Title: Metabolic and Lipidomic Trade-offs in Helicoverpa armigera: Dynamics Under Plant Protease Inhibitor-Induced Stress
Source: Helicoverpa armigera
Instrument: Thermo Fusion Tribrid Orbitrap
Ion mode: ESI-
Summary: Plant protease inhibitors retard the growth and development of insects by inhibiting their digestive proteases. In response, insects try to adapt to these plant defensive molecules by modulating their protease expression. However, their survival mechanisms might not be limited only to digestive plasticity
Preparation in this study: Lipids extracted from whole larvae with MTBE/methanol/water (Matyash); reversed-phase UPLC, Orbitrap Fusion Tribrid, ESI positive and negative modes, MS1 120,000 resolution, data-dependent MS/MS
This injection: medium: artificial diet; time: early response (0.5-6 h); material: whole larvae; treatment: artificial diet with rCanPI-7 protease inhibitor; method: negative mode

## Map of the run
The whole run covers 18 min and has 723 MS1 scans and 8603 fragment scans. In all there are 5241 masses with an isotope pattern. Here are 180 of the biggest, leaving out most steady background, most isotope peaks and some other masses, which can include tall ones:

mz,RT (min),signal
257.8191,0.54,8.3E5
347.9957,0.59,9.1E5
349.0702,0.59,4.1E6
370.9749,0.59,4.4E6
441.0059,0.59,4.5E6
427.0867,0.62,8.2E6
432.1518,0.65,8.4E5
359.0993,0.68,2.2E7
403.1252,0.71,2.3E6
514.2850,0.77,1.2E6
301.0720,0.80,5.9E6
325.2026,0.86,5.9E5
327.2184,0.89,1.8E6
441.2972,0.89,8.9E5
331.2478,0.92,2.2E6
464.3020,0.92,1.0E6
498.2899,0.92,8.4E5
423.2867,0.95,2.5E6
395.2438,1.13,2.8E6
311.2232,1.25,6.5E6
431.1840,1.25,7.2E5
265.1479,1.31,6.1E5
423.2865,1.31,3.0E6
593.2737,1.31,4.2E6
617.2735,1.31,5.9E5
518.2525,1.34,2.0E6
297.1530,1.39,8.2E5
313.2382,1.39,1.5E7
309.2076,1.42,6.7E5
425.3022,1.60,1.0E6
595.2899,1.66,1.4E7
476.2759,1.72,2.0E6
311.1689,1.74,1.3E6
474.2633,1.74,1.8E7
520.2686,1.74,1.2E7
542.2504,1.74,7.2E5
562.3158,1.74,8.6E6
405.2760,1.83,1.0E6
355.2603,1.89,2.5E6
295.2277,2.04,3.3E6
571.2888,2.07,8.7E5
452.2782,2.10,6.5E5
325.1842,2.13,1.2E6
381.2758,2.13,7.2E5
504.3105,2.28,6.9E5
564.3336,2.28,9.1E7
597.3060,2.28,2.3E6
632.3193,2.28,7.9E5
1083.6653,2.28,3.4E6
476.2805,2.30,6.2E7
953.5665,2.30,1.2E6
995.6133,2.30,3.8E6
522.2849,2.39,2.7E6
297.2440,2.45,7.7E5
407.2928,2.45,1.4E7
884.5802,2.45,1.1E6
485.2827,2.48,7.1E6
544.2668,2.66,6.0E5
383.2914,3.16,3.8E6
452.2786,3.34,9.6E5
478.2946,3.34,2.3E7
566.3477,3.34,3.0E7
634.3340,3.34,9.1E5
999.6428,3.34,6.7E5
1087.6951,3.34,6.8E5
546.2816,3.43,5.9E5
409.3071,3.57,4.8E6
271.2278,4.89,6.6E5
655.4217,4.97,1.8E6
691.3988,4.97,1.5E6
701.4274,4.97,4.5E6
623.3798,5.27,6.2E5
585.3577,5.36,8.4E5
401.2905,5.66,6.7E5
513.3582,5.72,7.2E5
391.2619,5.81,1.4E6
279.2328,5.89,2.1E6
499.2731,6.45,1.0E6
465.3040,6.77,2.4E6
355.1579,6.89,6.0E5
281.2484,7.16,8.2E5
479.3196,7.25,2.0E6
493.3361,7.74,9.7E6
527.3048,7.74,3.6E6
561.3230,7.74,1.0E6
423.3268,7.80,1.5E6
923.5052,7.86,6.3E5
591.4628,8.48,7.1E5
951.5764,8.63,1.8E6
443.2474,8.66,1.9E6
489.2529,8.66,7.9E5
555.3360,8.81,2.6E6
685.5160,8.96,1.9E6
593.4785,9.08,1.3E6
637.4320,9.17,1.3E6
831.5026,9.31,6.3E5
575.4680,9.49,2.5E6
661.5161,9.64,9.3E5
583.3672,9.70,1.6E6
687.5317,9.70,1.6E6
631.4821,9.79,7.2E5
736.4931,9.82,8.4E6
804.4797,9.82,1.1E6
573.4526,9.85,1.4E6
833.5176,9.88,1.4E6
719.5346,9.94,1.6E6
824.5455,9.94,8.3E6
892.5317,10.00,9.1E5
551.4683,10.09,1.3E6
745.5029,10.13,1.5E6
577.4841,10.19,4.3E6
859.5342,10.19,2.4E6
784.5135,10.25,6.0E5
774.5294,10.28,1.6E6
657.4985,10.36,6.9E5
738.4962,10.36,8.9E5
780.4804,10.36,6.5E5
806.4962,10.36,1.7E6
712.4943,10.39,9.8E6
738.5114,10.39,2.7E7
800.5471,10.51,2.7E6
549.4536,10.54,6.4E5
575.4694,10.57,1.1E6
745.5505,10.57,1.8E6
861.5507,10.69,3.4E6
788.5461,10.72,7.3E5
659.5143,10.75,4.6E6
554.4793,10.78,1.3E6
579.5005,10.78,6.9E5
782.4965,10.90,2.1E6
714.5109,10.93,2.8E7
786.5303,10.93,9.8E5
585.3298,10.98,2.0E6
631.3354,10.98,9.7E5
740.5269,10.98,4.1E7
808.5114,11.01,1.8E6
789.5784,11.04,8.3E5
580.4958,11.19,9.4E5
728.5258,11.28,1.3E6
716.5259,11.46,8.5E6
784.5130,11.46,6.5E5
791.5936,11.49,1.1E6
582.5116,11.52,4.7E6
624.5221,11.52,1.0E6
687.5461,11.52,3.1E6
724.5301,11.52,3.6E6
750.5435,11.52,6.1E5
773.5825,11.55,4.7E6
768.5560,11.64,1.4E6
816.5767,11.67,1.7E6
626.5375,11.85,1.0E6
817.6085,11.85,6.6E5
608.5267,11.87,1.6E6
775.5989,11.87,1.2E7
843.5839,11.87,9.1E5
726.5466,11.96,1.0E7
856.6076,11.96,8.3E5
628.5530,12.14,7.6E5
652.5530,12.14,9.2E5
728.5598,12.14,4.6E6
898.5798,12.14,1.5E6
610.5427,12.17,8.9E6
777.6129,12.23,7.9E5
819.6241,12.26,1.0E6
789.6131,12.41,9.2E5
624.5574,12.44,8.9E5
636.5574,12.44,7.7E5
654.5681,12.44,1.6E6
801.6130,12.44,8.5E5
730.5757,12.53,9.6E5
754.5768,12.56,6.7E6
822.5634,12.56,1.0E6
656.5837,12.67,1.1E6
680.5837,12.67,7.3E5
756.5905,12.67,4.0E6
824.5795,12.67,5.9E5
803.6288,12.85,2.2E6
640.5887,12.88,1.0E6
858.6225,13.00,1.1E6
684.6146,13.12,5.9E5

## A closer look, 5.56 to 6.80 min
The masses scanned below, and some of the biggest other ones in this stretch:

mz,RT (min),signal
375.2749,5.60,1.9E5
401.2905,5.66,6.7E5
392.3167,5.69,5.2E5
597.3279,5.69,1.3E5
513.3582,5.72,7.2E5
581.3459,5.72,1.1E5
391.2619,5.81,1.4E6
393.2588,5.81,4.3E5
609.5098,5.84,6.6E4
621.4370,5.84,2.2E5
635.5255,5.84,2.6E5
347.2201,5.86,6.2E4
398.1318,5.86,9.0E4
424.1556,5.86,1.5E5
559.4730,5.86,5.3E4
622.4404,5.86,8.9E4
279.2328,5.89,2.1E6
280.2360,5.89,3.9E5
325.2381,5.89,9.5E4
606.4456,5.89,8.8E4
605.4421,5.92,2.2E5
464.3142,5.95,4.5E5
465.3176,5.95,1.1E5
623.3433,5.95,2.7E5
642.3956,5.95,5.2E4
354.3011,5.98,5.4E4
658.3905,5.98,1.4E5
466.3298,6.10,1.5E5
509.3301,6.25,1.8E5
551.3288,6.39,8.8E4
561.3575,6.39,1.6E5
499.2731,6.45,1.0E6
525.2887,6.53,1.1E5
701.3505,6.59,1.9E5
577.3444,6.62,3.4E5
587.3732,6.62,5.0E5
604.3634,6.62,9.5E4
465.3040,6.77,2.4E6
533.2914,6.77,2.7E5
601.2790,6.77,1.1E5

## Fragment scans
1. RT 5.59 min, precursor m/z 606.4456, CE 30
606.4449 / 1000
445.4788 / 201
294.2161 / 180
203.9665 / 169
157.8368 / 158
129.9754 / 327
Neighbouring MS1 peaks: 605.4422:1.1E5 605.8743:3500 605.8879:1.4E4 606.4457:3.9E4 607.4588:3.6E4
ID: Tentative composition C36H61O7-. The selected precursor is its M+1 isotope peak.

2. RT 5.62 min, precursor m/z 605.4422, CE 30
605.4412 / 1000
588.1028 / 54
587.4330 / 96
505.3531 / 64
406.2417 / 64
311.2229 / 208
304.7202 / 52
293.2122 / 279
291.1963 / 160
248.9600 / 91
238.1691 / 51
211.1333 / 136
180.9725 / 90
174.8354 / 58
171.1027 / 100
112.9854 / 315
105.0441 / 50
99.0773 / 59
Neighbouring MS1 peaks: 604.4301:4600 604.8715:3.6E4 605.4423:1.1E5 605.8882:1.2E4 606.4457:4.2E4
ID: Tentative composition C36H61O7-. This scan alone may not settle the call.
Annotated peaks: 605.4412 C36H61O7- (precursor); 587.4330 C36H59O6- (H2O lost); 505.3531 C30H49O6-; 311.2229 C18H31O4-; 293.2122 C18H29O3-; 291.1963 C18H27O3-; 211.1333 C12H19O3-; 171.1027 C9H15O3-

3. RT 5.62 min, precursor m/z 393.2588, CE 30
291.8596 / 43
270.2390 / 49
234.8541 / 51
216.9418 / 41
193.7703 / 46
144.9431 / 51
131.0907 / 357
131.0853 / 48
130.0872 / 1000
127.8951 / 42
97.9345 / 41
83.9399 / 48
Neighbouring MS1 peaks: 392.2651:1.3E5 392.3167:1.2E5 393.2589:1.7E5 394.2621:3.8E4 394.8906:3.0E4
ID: Formula candidates: C22H37N2O2S- 0.44. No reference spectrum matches.

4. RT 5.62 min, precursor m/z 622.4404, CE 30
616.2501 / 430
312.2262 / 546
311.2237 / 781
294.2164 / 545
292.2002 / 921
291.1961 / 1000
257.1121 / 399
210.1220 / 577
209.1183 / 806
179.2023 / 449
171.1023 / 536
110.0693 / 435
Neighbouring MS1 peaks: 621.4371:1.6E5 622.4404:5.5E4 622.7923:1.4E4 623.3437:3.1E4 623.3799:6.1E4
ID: Tentative composition C36H61O8-. The selected precursor is its M+1 isotope peak.

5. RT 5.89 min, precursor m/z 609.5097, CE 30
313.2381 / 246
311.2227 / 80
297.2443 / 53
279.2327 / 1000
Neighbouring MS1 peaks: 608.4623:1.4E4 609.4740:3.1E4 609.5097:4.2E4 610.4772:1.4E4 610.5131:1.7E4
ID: Tentative composition C37H69O6-.
Annotated peaks: 313.2381 C18H33O4-; 311.2227 C18H31O4-; 297.2443 C18H33O3-; 279.2327 C18H31O2-

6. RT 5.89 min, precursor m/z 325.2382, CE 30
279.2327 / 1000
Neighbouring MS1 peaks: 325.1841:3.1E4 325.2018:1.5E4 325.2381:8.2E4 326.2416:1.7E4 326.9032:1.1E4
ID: The ion is C19H33O4-.
Annotated peaks: 279.2327 C18H31O2- (CH2O2 lost)

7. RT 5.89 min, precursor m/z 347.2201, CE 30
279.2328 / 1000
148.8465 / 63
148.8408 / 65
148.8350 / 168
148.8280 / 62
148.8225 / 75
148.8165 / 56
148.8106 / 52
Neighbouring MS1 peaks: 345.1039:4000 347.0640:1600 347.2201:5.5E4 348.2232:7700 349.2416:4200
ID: Comes out with scan 6, and the two masses fit one molecule, C18H32O2, as [M+HCOO]- there and [M-H+HCOONa]- here. The ion is then C19H32NaO4-.
Annotated peaks: 279.2328 C18H31O2- (CHNaO2 lost)

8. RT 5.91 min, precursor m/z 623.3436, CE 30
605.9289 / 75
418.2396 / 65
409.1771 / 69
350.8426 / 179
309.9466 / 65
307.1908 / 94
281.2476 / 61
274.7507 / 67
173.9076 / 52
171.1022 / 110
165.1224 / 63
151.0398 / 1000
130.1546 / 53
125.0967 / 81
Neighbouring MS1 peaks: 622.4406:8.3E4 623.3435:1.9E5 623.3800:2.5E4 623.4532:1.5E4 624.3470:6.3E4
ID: Tentative composition C33H51O11-. This scan alone may not settle the call.
Annotated peaks: 307.1908 C18H27O4-; 281.2476 C18H33O2-; 171.1022 C9H15O3-; 151.0398 C8H7O3-; 125.0967 C8H13O-

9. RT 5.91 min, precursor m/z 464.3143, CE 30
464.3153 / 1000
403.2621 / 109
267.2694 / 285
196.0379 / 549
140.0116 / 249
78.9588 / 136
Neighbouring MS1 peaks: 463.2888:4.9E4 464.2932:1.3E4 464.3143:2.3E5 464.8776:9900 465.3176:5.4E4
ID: The ion is C23H47NO6P-. Likely class: Glycerophospholipids.
Annotated peaks: 464.3153 C23H47NO6P- (precursor); 403.2621 C21H40O5P- (C2H7NO lost); 267.2694 C18H35O-; 196.0379 C5H11NO5P-; 140.0116 C2H7NO4P-; 78.9588 O3P-

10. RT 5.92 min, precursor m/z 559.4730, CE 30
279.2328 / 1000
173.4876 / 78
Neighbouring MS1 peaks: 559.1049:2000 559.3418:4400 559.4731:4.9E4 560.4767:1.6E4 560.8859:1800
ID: Comes out with scan 6, and together they fit one molecule, C18H32O2, as [M+HCOO]- there and [2M-H]- here. So this ion is probably C36H63O4-.
Annotated peaks: 279.2328 C18H31O2-

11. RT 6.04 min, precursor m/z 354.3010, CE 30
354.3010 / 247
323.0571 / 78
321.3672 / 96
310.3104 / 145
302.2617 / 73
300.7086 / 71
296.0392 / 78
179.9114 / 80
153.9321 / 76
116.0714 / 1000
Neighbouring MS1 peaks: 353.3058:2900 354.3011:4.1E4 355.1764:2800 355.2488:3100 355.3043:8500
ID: Tentative composition C21H40NO3-.
Chance of each structure for C21H41NO3 [M-H]-: N-Palmitoyl valine, CCCCCCCCCCCCCCCC(=O)NC(C(=O)O)C(C)C (0.37); 2-(hexadecanoylamino)pentanoic acid, CCCCCCCCCCCCCCCC(=O)NC(CCC)C(=O)O (0.08); something else (0.55)
Annotated peaks: 354.3010 C21H40NO3- (precursor); 310.3104 C20H40NO- (CO2 lost); 116.0714 C5H10NO2-

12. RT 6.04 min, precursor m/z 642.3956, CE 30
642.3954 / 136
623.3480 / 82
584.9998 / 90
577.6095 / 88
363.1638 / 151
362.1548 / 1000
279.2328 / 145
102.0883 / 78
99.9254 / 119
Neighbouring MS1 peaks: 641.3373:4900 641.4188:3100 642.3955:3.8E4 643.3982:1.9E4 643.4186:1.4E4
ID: Formula candidates: C44H52NO3- 0.59. The first would be C44H53NO3 as [M-H]-. Assuming C44H52NO3-: fragments: 362.1548 C26H20NO-, 279.2328 C18H31O2-. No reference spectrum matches.

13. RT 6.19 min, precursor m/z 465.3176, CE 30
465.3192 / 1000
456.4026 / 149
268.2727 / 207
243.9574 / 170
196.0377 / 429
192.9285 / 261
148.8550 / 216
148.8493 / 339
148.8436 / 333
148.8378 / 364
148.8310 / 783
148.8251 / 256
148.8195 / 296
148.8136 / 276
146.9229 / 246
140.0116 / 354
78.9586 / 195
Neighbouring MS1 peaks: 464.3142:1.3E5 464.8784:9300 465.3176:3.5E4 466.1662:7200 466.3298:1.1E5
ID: The ion is C23H47NO6P-. The selected precursor is its M+1 isotope peak.

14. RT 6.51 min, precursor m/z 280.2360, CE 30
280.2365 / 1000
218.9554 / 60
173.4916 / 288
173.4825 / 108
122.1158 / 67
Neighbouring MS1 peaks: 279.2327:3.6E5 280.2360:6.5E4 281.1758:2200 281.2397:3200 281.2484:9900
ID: Tentative composition C18H31O2-. The selected precursor is its M+1 isotope peak.

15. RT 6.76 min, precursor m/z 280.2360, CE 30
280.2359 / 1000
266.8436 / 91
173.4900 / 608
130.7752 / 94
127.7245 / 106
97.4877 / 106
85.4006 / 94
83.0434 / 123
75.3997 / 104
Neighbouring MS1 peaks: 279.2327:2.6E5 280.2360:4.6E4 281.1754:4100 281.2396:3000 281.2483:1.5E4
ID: Tentative composition C18H31O2-. The selected precursor is its M+1 isotope peak.

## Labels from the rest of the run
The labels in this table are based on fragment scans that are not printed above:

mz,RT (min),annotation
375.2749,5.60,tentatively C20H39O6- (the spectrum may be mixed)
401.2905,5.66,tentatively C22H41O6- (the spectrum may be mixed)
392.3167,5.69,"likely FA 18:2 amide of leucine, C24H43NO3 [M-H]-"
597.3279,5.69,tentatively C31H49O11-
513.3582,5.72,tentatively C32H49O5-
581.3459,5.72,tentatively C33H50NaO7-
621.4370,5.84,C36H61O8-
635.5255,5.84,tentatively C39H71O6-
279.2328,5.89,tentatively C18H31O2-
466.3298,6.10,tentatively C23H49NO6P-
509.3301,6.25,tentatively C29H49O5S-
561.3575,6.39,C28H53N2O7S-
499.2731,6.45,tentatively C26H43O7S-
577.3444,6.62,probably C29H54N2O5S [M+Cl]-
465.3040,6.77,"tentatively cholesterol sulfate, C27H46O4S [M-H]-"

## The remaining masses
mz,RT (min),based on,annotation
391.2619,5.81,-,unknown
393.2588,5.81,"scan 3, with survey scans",probably an isotope peak of 391.2619
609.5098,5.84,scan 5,tentatively C37H69O6-
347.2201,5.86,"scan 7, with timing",probably [M-H+HCOONa]- of the molecule that gives 325.2381 (C18H32O2)
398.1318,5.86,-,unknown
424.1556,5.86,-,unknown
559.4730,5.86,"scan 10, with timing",probably [2M-H]- of the molecule that gives 325.2381 (C18H32O2)
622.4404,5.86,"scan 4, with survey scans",probably an isotope peak of 621.4370
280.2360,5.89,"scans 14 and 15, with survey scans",probably an isotope peak of 279.2328
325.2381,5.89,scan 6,"C19H33O4-, which with 347.2201 and 559.4730 fits [M+HCOO]- of C18H32O2"
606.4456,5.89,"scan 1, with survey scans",probably an isotope peak of 605.4421
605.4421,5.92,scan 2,tentatively C36H61O7-
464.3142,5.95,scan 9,C23H47NO6P-
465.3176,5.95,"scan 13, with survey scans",probably an isotope peak of 464.3142
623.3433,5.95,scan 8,tentatively C33H51O11-
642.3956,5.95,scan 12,unknown
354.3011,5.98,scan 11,tentatively C21H40NO3-
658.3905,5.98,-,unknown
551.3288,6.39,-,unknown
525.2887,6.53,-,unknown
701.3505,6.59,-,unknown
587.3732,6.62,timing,probably [M+HCOO]- of the molecule that gives 577.3444 (C29H54N2O5S)
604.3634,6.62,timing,probably [M+NO3]- of the molecule that gives 577.3444 (C29H54N2O5S)
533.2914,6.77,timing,probably [M-H+HCOONa]- of the molecule that gives 465.3040 (tentatively cholesterol sulfate)
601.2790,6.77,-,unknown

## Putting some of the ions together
- At 5.89 min, 3 masses probably come from one molecule, C18H32O2: 325.2381 [M+HCOO]-, 347.2201 [M-H+HCOONa]- and 559.4730 [2M-H]-.
- At 6.62 min, 3 masses probably come from one molecule, C29H54N2O5S: 577.3444 [M+Cl]-, 587.3732 [M+HCOO]- and 604.3634 [M+NO3]-.
- At 6.77 min, 2 masses probably come from one molecule, tentatively cholesterol sulfate (C27H46O4S): 465.3040 [M-H]- and 533.2914 [M-H+HCOONa]-.